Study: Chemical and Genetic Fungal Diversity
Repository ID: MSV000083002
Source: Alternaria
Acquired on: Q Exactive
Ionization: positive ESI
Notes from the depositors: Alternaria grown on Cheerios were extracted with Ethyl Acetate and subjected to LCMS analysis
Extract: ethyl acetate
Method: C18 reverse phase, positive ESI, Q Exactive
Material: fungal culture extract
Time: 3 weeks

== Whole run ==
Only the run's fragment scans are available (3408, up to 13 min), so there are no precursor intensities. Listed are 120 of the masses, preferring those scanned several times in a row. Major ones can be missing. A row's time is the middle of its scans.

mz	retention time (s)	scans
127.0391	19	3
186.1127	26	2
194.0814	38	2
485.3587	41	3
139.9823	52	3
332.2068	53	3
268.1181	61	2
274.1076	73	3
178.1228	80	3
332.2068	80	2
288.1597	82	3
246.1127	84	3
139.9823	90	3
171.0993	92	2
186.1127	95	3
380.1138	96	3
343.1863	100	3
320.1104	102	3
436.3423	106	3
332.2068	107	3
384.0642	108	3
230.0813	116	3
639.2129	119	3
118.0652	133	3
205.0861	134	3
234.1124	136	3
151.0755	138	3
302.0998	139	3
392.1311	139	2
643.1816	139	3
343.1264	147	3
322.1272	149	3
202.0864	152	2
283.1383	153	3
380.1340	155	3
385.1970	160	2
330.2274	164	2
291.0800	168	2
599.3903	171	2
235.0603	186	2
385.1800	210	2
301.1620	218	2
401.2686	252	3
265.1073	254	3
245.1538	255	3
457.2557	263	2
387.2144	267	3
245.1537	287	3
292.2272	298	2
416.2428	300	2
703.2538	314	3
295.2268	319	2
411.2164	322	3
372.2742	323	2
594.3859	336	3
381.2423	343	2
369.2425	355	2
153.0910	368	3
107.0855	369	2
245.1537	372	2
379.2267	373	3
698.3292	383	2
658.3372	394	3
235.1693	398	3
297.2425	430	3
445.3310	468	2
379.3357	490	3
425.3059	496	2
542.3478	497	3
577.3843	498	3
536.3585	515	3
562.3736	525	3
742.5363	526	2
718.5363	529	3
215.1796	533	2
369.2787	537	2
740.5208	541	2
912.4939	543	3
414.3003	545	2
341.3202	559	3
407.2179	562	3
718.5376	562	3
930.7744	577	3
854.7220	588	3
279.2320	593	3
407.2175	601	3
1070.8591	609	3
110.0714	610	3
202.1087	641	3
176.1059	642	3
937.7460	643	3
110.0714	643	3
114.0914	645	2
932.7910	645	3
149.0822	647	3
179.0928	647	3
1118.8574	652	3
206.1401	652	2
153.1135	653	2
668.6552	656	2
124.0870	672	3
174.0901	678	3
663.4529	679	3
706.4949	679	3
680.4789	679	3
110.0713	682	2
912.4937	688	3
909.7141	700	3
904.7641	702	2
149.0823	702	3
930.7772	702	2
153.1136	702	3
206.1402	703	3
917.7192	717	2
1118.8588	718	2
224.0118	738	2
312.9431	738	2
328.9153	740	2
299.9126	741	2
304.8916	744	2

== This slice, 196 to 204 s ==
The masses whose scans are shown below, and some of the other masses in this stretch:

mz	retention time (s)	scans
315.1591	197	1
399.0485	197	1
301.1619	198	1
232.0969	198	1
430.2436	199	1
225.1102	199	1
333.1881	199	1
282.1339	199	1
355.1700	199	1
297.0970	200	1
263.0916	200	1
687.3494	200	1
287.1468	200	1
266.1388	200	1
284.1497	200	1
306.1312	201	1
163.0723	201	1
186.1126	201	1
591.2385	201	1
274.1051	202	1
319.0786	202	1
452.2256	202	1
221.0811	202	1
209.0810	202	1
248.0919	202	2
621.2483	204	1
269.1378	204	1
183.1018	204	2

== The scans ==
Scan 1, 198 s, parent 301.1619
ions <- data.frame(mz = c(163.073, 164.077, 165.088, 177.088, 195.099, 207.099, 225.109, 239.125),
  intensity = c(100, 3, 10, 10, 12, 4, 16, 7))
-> Likely formula C11H20N6O4 ([M+H]+, ion C11H21N6O4+).
Annotated peaks: 163.073 = C6H7N6+; 165.088 = C6H9N6+; 195.099 = C7H11N6O+; 225.109 = C8H13N6O2+ loss of C3H8O2; 239.125 = C9H15N6O2+ loss of C2H6O2
Structure candidates, most likely first: 18% COCNc1nc(N(CO)COC)nc(N(CO)COC)n1 as [M+H-H2O]+; 7% COCNc1nc(NC(C)=O)nc(N(COC)COC)n1 as [M+H]+; 6% COCN(CO)c1nc(NCO)nc(N(COC)COC)n1 as [M+H-H2O]+; 4% COCNc1nc(N(C)COC)nc(N(C=O)COC)n1 as [M+H]+; 65% other

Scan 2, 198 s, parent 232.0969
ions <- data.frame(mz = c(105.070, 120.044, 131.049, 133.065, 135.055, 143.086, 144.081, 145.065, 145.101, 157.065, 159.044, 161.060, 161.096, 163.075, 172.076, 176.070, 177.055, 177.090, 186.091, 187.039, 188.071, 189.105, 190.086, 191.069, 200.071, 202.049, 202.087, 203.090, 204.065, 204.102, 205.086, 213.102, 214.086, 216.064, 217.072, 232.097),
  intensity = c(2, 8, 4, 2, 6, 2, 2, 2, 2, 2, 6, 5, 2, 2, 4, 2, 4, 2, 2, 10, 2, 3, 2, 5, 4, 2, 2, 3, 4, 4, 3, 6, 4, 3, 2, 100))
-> Composition C13H14NO3+; not identified further.
Annotated peaks: 105.070 = C8H9+; 120.044 = C7H6NO+; 131.049 = C9H7O+; 133.065 = C9H9O+ loss of C4H5NO2; 143.086 = C11H11+ loss of C2H3NO3; 144.081 = C10H10N+ loss of C3H4O3; 145.065 = C10H9O+ loss of C3H5NO2; 145.101 = C11H13+ loss of C2HNO3; 157.065 = C11H9O+ loss of C2H5NO2; 159.044 = C10H7O2+ loss of C3H7NO; 161.060 = C10H9O2+ loss of C3H5NO; 161.096 = C11H13O+ loss of C2HNO2; 163.075 = C10H11O2+ loss of C3H3NO; 172.076 = C11H10NO+ loss of C2H4O2; 176.070 = C10H10NO2+ loss of C3H4O; 177.055 = C10H9O3+ loss of C3H5N; 177.090 = C11H13O2+ loss of C2HNO; 186.091 = C12H12NO+ loss of CH2O2; 187.039 = C11H7O3+ loss of C2H7N; 188.071 = C11H10NO2+ loss of C2H4O; 190.086 = C11H12NO2+ loss of C2H2O; 200.071 = C12H10NO2+ loss of CH4O; 202.049 = C11H8NO3+ loss of C2H6; 202.087 = C12H12NO2+ loss of CH2O; 204.065 = C11H10NO3+ loss of C2H4; 204.102 = C12H14NO2+ loss of CO; 205.086 = C12H13O3+ loss of HCN; 214.086 = C13H12NO2+ loss of H2O; 232.097 = precursor

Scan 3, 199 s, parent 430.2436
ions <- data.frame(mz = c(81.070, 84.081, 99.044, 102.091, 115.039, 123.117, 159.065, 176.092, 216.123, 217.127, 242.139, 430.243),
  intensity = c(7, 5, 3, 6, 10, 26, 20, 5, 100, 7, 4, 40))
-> Composition C21H36NO8+; not identified further.
Annotated peaks: 81.070 = C6H9+; 84.081 = C5H10N+; 102.091 = C5H12NO+; 115.039 = C5H7O3+; 123.117 = C9H15+; 159.065 = C7H11O4+; 176.092 = C7H14NO4+; 216.123 = C10H18NO4+; 242.139 = C12H20NO4+; 430.243 = precursor

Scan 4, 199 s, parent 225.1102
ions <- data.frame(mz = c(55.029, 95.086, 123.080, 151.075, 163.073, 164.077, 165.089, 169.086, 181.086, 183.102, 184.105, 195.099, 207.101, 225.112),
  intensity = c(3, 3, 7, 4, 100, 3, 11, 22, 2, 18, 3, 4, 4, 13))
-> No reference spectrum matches. Tentative formulas, best first: C10H18NaO4+ 0.14. Precursor loses C2H4O2 to 165.089. Fragments with one fitting formula: 123.080 C8H11O+.

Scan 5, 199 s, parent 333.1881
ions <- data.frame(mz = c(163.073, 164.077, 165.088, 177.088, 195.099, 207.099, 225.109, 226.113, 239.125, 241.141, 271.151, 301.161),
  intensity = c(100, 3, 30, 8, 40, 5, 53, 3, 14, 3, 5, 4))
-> Likely formula C12H24N6O5 ([M+H]+, ion C12H25N6O5+).
Annotated peaks: 163.073 = C6H7N6+; 165.088 = C6H9N6+; 177.088 = C7H9N6+; 239.125 = C9H15N6O2+; 271.151 = C10H19N6O3+ loss of C2H6O2; 301.161 = C11H21N6O4+ loss of CH4O
Structure candidates for C12H24N6O5 [M+H]+, most likely first: 47% COCN(COC)c1nc(NCO)nc(N(COC)COC)n1; 30% COCNc1nc(N(CO)COC)nc(N(COC)COC)n1; 23% other

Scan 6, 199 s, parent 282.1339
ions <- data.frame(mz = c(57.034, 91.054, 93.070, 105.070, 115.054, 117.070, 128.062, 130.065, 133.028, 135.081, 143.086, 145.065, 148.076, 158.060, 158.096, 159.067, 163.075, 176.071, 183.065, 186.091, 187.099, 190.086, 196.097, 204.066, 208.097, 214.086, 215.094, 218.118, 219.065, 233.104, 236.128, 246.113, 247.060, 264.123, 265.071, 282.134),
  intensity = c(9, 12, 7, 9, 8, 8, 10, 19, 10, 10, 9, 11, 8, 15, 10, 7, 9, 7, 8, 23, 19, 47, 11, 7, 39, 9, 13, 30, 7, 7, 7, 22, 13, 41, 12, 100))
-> Composition C14H20NO5+; not identified further.
Annotated peaks: 57.034 = C3H5O+; 91.054 = C7H7+; 93.070 = C7H9+; 105.070 = C8H9+; 115.054 = C9H7+; 117.070 = C9H9+; 128.062 = C10H8+•; 130.065 = C9H8N+; 133.028 = C8H5O2+; 135.081 = C9H11O+; 143.086 = C11H11+; 145.065 = C10H9O+; 148.076 = C9H10NO+; 158.096 = C11H12N+; 159.067 = C10H9NO+•; 163.075 = C10H11O2+; 176.071 = C10H10NO2+; 183.065 = C9H11O4+ loss of C5H9NO; 186.091 = C12H12NO+; 187.099 = C12H13NO+•; 190.086 = C11H12NO2+ loss of C3H8O3; 196.097 = C10H14NO3+ loss of C4H6O2; 204.066 = C11H10NO3+; 208.097 = C11H14NO3+ loss of C3H6O2; 214.086 = C13H12NO2+; 215.094 = C13H13NO2+•; 218.118 = C13H16NO2+ loss of CH2O2 + H2O; 219.065 = C12H11O4+; 233.104 = C13H15NO3+•; 236.128 = C13H18NO3+ loss of CH2O2; 246.113 = C14H16NO3+ loss of 2 H2O; 264.123 = C14H18NO4+ loss of H2O; 282.134 = precursor
Structure candidates for C14H19NO5 [M+H]+, most likely first: 7% C=C1C2OC3CC(O)C(O)C2(C(=O)N1OC)C3C=CC; 6% C=C1C(O)C2(C(=O)N1OC)C(C=CC)C=CC(O)C2O; 87% other

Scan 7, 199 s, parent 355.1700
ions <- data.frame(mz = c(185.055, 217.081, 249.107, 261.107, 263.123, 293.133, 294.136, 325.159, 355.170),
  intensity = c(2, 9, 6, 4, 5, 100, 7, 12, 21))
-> Appears at about the same time as scan 5, and together they fit one molecule, C12H24N6O5, as [M+H]+ there and [M+Na]+ here. So this ion is probably C12H24N6NaO5+.
Annotated peaks: 249.107 = C8H14N6NaO2+; 263.123 = C9H16N6NaO2+ loss of C3H8O3; 293.133 = C10H18N6NaO3+ loss of C2H6O2; 325.159 = C11H22N6NaO4+ loss of CH2O; 355.170 = precursor
Structure candidates for C12H24N6O5 [M+Na]+, most likely first: 20% COCN(COC)c1nc(NCO)nc(N(COC)COC)n1; 15% COCNc1nc(N(CO)COC)nc(N(COC)COC)n1; 65% other

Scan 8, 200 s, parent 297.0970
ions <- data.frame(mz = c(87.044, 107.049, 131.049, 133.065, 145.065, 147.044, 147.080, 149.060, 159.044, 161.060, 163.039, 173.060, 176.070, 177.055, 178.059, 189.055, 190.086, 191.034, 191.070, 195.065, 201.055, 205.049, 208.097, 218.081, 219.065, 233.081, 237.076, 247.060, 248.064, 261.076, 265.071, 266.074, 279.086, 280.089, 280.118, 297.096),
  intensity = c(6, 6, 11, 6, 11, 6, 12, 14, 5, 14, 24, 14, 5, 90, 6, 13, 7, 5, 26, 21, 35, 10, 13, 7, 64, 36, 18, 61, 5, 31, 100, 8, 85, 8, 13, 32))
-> Composition C14H17O7+; not identified further.
Annotated peaks: 87.044 = C4H7O2+; 107.049 = C7H7O+; 131.049 = C9H7O+; 133.065 = C9H9O+; 145.065 = C10H9O+; 147.044 = C9H7O2+; 147.080 = C10H11O+; 149.060 = C9H9O2+; 159.044 = C10H7O2+; 161.060 = C10H9O2+; 163.039 = C9H7O3+; 173.060 = C11H9O2+; 177.055 = C10H9O3+; 189.055 = C11H9O3+; 191.034 = C10H7O4+; 191.070 = C11H11O3+; 195.065 = C10H11O4+; 201.055 = C12H9O3+; 205.049 = C11H9O4+ loss of C3H8O3; 219.065 = C12H11O4+ loss of C2H6O3; 233.081 = C13H13O4+ loss of CH2O2 + H2O; 237.076 = C12H13O5+ loss of C2H4O2; 247.060 = C13H11O5+; 261.076 = C14H13O5+ loss of 2 H2O; 265.071 = C13H13O6+ loss of CH4O; 279.086 = C14H15O6+ loss of H2O; 297.096 = precursor

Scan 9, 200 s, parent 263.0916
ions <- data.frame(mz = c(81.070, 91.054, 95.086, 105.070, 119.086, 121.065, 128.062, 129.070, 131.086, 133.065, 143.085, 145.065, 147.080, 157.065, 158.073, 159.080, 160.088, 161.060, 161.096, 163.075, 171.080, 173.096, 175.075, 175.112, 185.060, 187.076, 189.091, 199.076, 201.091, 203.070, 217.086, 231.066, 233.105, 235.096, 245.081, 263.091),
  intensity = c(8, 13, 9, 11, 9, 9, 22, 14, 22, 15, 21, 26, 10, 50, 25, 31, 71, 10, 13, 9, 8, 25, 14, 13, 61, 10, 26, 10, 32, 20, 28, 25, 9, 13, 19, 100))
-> Composition C14H15O5+; not identified further.
Annotated peaks: 81.070 = C6H9+; 91.054 = C7H7+; 95.086 = C7H11+; 105.070 = C8H9+; 119.086 = C9H11+; 121.065 = C8H9O+; 128.062 = C10H8+•; 129.070 = C10H9+; 131.086 = C10H11+; 133.065 = C9H9O+; 143.085 = C11H11+; 145.065 = C10H9O+; 147.080 = C10H11O+; 157.065 = C11H9O+; 158.073 = C11H10O+•; 159.080 = C11H11O+; 160.088 = C11H12O+•; 161.060 = C10H9O2+; 161.096 = C11H13O+; 163.075 = C10H11O2+; 171.080 = C12H11O+ loss of C2H4O4; 173.096 = C12H13O+ loss of C2H2O4; 175.075 = C11H11O2+ loss of C3H4O3; 175.112 = C12H15O+ loss of C2O4; 185.060 = C12H9O2+ loss of C2H6O3; 187.076 = C12H11O2+ loss of C2H4O3; 189.091 = C12H13O2+ loss of C2H2O3; 199.076 = C13H11O2+ loss of CH2O2 + H2O; 201.091 = C13H13O2+ loss of CH2O3; 203.070 = C12H11O3+ loss of C2H4O2; 217.086 = C13H13O3+ loss of CH2O2; 231.066 = C13H11O4+ loss of CH4O; 235.096 = C13H15O4+ loss of CO; 245.081 = C14H13O4+ loss of H2O; 263.091 = precursor
Structure candidates for C14H14O5 [M+H]+, most likely first: 6% COc1cc(C)c2c(c1)C1OC(=O)CC1(C)OC2=O; 5% COC(=O)C12CC(=O)OC1c1cc(OC)ccc1C2; 5% CC=C1C(=O)OC23C=CC4C(OC)=COC(OC12)C43 (in silico); 3% COC(=O)C1=CC2C=C(C)C1C1(CCC(=O)O1)C2=O; 81% other

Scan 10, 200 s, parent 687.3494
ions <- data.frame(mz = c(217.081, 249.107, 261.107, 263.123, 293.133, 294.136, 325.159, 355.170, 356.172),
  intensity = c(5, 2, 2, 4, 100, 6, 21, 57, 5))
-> Appears at about the same time as scan 5, and the two masses fit one molecule, C12H24N6O5, as [M+H]+ there and [2M+Na]+ here. That would make the ion C24H48N12NaO10+.
Annotated peaks: 217.081 = C7H10N6NaO+

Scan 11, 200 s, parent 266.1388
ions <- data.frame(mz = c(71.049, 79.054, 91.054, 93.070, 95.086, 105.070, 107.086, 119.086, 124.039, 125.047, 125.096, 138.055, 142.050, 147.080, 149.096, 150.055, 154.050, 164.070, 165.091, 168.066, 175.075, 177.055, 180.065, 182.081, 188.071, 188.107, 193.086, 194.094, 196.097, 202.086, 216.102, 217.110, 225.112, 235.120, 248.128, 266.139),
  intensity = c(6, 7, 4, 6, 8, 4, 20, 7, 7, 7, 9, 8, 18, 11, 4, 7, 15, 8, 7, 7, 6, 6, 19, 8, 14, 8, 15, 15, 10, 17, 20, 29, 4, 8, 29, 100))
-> Composition C14H20NO4+; not identified further.
Annotated peaks: 71.049 = C4H7O+; 79.054 = C6H7+; 91.054 = C7H7+; 93.070 = C7H9+; 95.086 = C7H11+; 105.070 = C8H9+; 107.086 = C8H11+; 119.086 = C9H11+; 124.039 = C6H6NO2+; 125.047 = C6H7NO2+•; 125.096 = C8H13O+; 138.055 = C7H8NO2+; 142.050 = C6H8NO3+; 147.080 = C10H11O+; 149.096 = C10H13O+; 150.055 = C8H8NO2+; 154.050 = C7H8NO3+; 164.070 = C9H10NO2+; 165.091 = C10H13O2+; 168.066 = C8H10NO3+ loss of C6H10O; 175.075 = C11H11O2+ loss of C3H9NO2; 177.055 = C10H9O3+ loss of C4H11NO; 180.065 = C9H10NO3+ loss of C5H10O; 182.081 = C9H12NO3+ loss of C5H8O; 188.071 = C11H10NO2+; 188.107 = C12H14NO+ loss of C2H6O3; 193.086 = C11H13O3+ loss of C3H7NO; 194.094 = C11H14O3+•; 196.097 = C10H14NO3+ loss of C4H6O; 202.086 = C12H12NO2+; 216.102 = C13H14NO2+; 217.110 = C13H15NO2+•; 225.112 = C12H17O4+ loss of C2H3N; 235.120 = C13H17NO3+•; 248.128 = C14H18NO3+ loss of H2O; 266.139 = precursor

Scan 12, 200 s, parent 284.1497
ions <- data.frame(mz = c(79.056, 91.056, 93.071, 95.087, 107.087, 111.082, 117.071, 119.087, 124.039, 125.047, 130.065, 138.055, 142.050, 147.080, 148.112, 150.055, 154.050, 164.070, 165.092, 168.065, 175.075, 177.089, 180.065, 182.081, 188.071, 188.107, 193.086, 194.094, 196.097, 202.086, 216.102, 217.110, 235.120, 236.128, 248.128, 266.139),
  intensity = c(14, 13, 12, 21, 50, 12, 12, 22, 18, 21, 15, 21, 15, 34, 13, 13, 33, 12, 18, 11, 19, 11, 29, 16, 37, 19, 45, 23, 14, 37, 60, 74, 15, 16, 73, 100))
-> Ion formula probably C14H22NO5+.
Annotated peaks: 124.039 = C6H6NO2+; 125.047 = C6H7NO2+•; 130.065 = C9H8N+; 138.055 = C7H8NO2+; 142.050 = C6H8NO3+; 147.080 = C10H11O+; 148.112 = C10H14N+; 150.055 = C8H8NO2+; 154.050 = C7H8NO3+; 164.070 = C9H10NO2+; 168.065 = C8H10NO3+; 175.075 = C11H11O2+; 180.065 = C9H10NO3+; 182.081 = C9H12NO3+; 188.071 = C11H10NO2+; 188.107 = C12H14NO+; 193.086 = C11H13O3+ loss of C3H9NO2; 194.094 = C11H14O3+•; 196.097 = C10H14NO3+ loss of C4H8O2; 202.086 = C12H12NO2+; 216.102 = C13H14NO2+; 217.110 = C13H15NO2+•; 235.120 = C13H17NO3+•; 236.128 = C13H18NO3+ loss of CH4O2; 248.128 = C14H18NO3+ loss of 2 H2O; 266.139 = C14H20NO4+ loss of H2O

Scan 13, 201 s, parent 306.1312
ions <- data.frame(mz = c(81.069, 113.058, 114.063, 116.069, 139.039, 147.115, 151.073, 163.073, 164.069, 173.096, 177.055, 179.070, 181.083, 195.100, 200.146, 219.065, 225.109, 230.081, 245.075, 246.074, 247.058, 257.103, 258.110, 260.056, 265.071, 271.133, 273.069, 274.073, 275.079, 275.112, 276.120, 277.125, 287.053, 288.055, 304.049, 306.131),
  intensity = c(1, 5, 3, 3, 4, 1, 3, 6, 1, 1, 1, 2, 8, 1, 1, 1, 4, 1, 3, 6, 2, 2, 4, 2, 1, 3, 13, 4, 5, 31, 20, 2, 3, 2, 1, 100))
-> Likely formula C14H21NO5 ([M+Na]+, ion C14H21NNaO5+).
Annotated peaks: 113.058 = C4H10NaO2+; 139.039 = C7H7O3+; 151.073 = C7H12NaO2+; 163.073 = C8H12NaO2+; 177.055 = C10H9O3+; 179.070 = C10H11O3+; 181.083 = C8H14NaO3+; 225.109 = C10H18NaO4+ loss of C4H3NO; 246.074 = C11H13NNaO4+ loss of C3H8O; 247.058 = C11H12NaO5+ loss of C3H9N; 258.110 = C13H17NNaO3+ loss of CH4O2; 275.112 = C13H18NNaO4+•; 276.120 = C13H19NNaO4+ loss of CH2O; 306.131 = precursor

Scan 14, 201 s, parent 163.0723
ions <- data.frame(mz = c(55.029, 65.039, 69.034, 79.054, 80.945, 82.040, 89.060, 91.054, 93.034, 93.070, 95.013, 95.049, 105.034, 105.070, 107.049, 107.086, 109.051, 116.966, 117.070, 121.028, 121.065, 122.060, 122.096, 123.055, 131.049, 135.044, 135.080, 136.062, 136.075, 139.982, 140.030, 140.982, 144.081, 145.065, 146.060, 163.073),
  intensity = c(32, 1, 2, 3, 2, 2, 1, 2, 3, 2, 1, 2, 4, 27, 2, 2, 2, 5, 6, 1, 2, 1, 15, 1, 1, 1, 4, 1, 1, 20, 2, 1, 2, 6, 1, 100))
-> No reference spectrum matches. No confident formula. Fragments with one fitting formula: 121.065 C8H9O+, 109.051 C4H5N4+, 107.086 C8H11+, 107.049 C7H7O+, 93.070 C7H9+, 93.034 C6H5O+, 91.054 C7H7+, 79.054 C6H7+, 69.034 C4H5O+, 55.029 C2H3N2+.

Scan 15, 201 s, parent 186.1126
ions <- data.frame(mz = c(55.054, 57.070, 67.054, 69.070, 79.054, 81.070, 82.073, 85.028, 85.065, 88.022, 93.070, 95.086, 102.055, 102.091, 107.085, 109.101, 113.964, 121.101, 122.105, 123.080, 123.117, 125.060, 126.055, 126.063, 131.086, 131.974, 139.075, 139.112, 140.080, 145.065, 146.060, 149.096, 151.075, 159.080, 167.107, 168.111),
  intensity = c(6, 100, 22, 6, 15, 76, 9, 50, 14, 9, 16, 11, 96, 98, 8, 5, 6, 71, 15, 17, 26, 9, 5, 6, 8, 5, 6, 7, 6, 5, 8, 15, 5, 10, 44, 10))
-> Likely formula C9H15NO3 ([M+H]+, ion C9H16NO3+).
Annotated peaks: 55.054 = C4H7+; 57.070 = C4H9+; 67.054 = C5H7+; 69.070 = C5H9+; 79.054 = C6H7+; 81.070 = C6H9+; 85.028 = C4H5O2+; 85.065 = C5H9O+; 93.070 = C7H9+ loss of C2H7NO3; 95.086 = C7H11+ loss of C2H5NO3; 102.055 = C4H8NO2+ loss of C5H8O; 102.091 = C5H12NO+ loss of C4H4O2; 107.085 = C8H11+ loss of CH5NO3; 109.101 = C8H13+ loss of CH3NO3; 123.080 = C8H11O+ loss of CH5NO2; 125.060 = C7H9O2+ loss of C2H7NO; 126.055 = C6H8NO2+ loss of C3H8O; 139.075 = C8H11O2+ loss of CH5NO; 151.075 = C9H11O2+ loss of H2O + NH3
Structure candidates for C9H15NO3 [M+H]+, most likely first: 7% CC(=O)CC(=O)NC(=O)CC(C)C (in silico); 6% 2-methyl-N-(3-oxobutanoyl)butanamide, CCC(C)C(=O)NC(=O)CC(C)=O; 4% N-(3-oxobutanoyl)pentanamide, CCCCC(=O)NC(=O)CC(C)=O; 83% other

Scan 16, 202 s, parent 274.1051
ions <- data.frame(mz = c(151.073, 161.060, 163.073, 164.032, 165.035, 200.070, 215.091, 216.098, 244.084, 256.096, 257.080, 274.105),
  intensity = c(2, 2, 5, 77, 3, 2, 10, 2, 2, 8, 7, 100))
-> Likely formula C13H17NO4 ([M+Na]+, ion C13H17NNaO4+).
Annotated peaks: 163.073 = C8H12NaO2+; 164.032 = C6H7NNaO3+; 215.091 = C11H14NNaO2+•; 274.105 = precursor

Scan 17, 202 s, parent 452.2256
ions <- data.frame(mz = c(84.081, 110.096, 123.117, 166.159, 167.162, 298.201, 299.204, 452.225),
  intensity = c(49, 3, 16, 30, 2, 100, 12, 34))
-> [M+Na]+ of C21H35NO8; best candidate, uncertain: COC(=O)CCC(=O)OCCN1C(C)(C)CC(OC(=O)CCC(=O)OC)CC1(C)C.
Annotated peaks: 84.081 = C5H10N+; 123.117 = C9H15+; 166.159 = C11H20N+; 298.201 = C16H28NO4+; 452.225 = precursor
Structure candidates for C21H35NO8 [M+Na]+, most likely first: 52% COC(=O)CCC(=O)OCCN1C(C)(C)CC(OC(=O)CCC(=O)OC)CC1(C)C; 48% other

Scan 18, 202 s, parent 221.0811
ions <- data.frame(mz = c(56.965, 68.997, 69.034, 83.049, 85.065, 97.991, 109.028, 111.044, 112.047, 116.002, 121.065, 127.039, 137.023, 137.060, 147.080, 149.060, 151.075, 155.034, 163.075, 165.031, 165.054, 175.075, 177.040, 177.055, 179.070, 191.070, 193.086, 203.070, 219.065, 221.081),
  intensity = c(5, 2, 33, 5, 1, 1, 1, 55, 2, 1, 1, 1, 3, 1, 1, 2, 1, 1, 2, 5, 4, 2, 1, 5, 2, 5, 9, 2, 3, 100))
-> Composition C12H13O4+; not identified further.
Annotated peaks: 69.034 = C4H5O+; 83.049 = C5H7O+; 111.044 = C6H7O2+; 137.023 = C7H5O3+ loss of C5H8O; 165.054 = C9H9O3+ loss of C3H4O; 175.075 = C11H11O2+ loss of CH2O2; 177.055 = C10H9O3+ loss of C2H4O; 191.070 = C11H11O3+ loss of CH2O; 193.086 = C11H13O3+ loss of CO; 221.081 = precursor

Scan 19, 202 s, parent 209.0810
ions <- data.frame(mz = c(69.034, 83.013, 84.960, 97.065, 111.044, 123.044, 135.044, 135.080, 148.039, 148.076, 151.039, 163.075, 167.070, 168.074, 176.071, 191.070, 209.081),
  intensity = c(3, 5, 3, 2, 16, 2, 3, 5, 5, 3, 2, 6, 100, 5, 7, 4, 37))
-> Composition C11H13O4+; not identified further.
Annotated peaks: 83.013 = C4H3O2+; 111.044 = C6H7O2+ loss of C5H6O2; 135.080 = C9H11O+ loss of C2H2O3; 163.075 = C10H11O2+ loss of CH2O2; 167.070 = C9H11O3+ loss of C2H2O; 191.070 = C11H11O3+ loss of H2O; 209.081 = precursor

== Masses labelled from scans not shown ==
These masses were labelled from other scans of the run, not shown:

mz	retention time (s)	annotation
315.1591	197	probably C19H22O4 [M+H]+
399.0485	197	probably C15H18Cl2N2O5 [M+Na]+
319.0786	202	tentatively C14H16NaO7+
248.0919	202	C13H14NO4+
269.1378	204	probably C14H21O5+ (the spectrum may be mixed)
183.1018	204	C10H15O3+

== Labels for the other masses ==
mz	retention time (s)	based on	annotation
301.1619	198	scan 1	probably C11H20N6O4 [M+H]+
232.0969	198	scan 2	C13H14NO3+
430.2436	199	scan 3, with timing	probably [M+H]+ of the molecule that gives 452.2256 (C21H35NO8), usually a lab contaminant
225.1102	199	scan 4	unknown
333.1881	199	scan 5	probably C12H24N6O5 [M+H]+
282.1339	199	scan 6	C14H20NO5+
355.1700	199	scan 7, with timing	probably [M+Na]+ of the molecule that gives 333.1881 (C12H24N6O5)
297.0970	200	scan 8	C14H17O7+
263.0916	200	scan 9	C14H15O5+
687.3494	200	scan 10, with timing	probably [2M+Na]+ of the molecule that gives 333.1881 (C12H24N6O5)
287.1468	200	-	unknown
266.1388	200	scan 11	C14H20NO4+
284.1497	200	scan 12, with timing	probably [M+H]+ of the molecule that gives 306.1312 (C14H21NO5)
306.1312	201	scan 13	probably C14H21NO5 [M+Na]+
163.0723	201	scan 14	unknown
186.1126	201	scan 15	probably C9H15NO3 [M+H]+
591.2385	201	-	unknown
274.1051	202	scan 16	probably C13H17NO4 [M+Na]+
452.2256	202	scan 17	tentatively COC(=O)CCC(=O)OCCN1C(C)(C)CC(OC(=O)CCC(=O)OC)CC1(C)C, C21H35NO8 [M+Na]+, usually a lab contaminant
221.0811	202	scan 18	C12H13O4+
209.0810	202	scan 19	C11H13O4+
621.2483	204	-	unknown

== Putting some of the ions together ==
- At 199 s, 3 masses probably come from one molecule, C12H24N6O5: 333.1881 [M+H]+, 355.1700 [M+Na]+ and 687.3494 [2M+Na]+.
- At 201 s, 2 masses probably come from one molecule, C14H21NO5: 306.1312 [M+Na]+ and 284.1497 [M+H]+.
- At 202 s, 2 masses probably come from one molecule, tentatively COC(=O)CCC(=O)OCCN1C(C)(C)CC(OC(=O)CCC(=O)OC)CC1(C)C (C21H35NO8), usually a lab contaminant: 452.2256 [M+Na]+ and 430.2436 [M+H]+.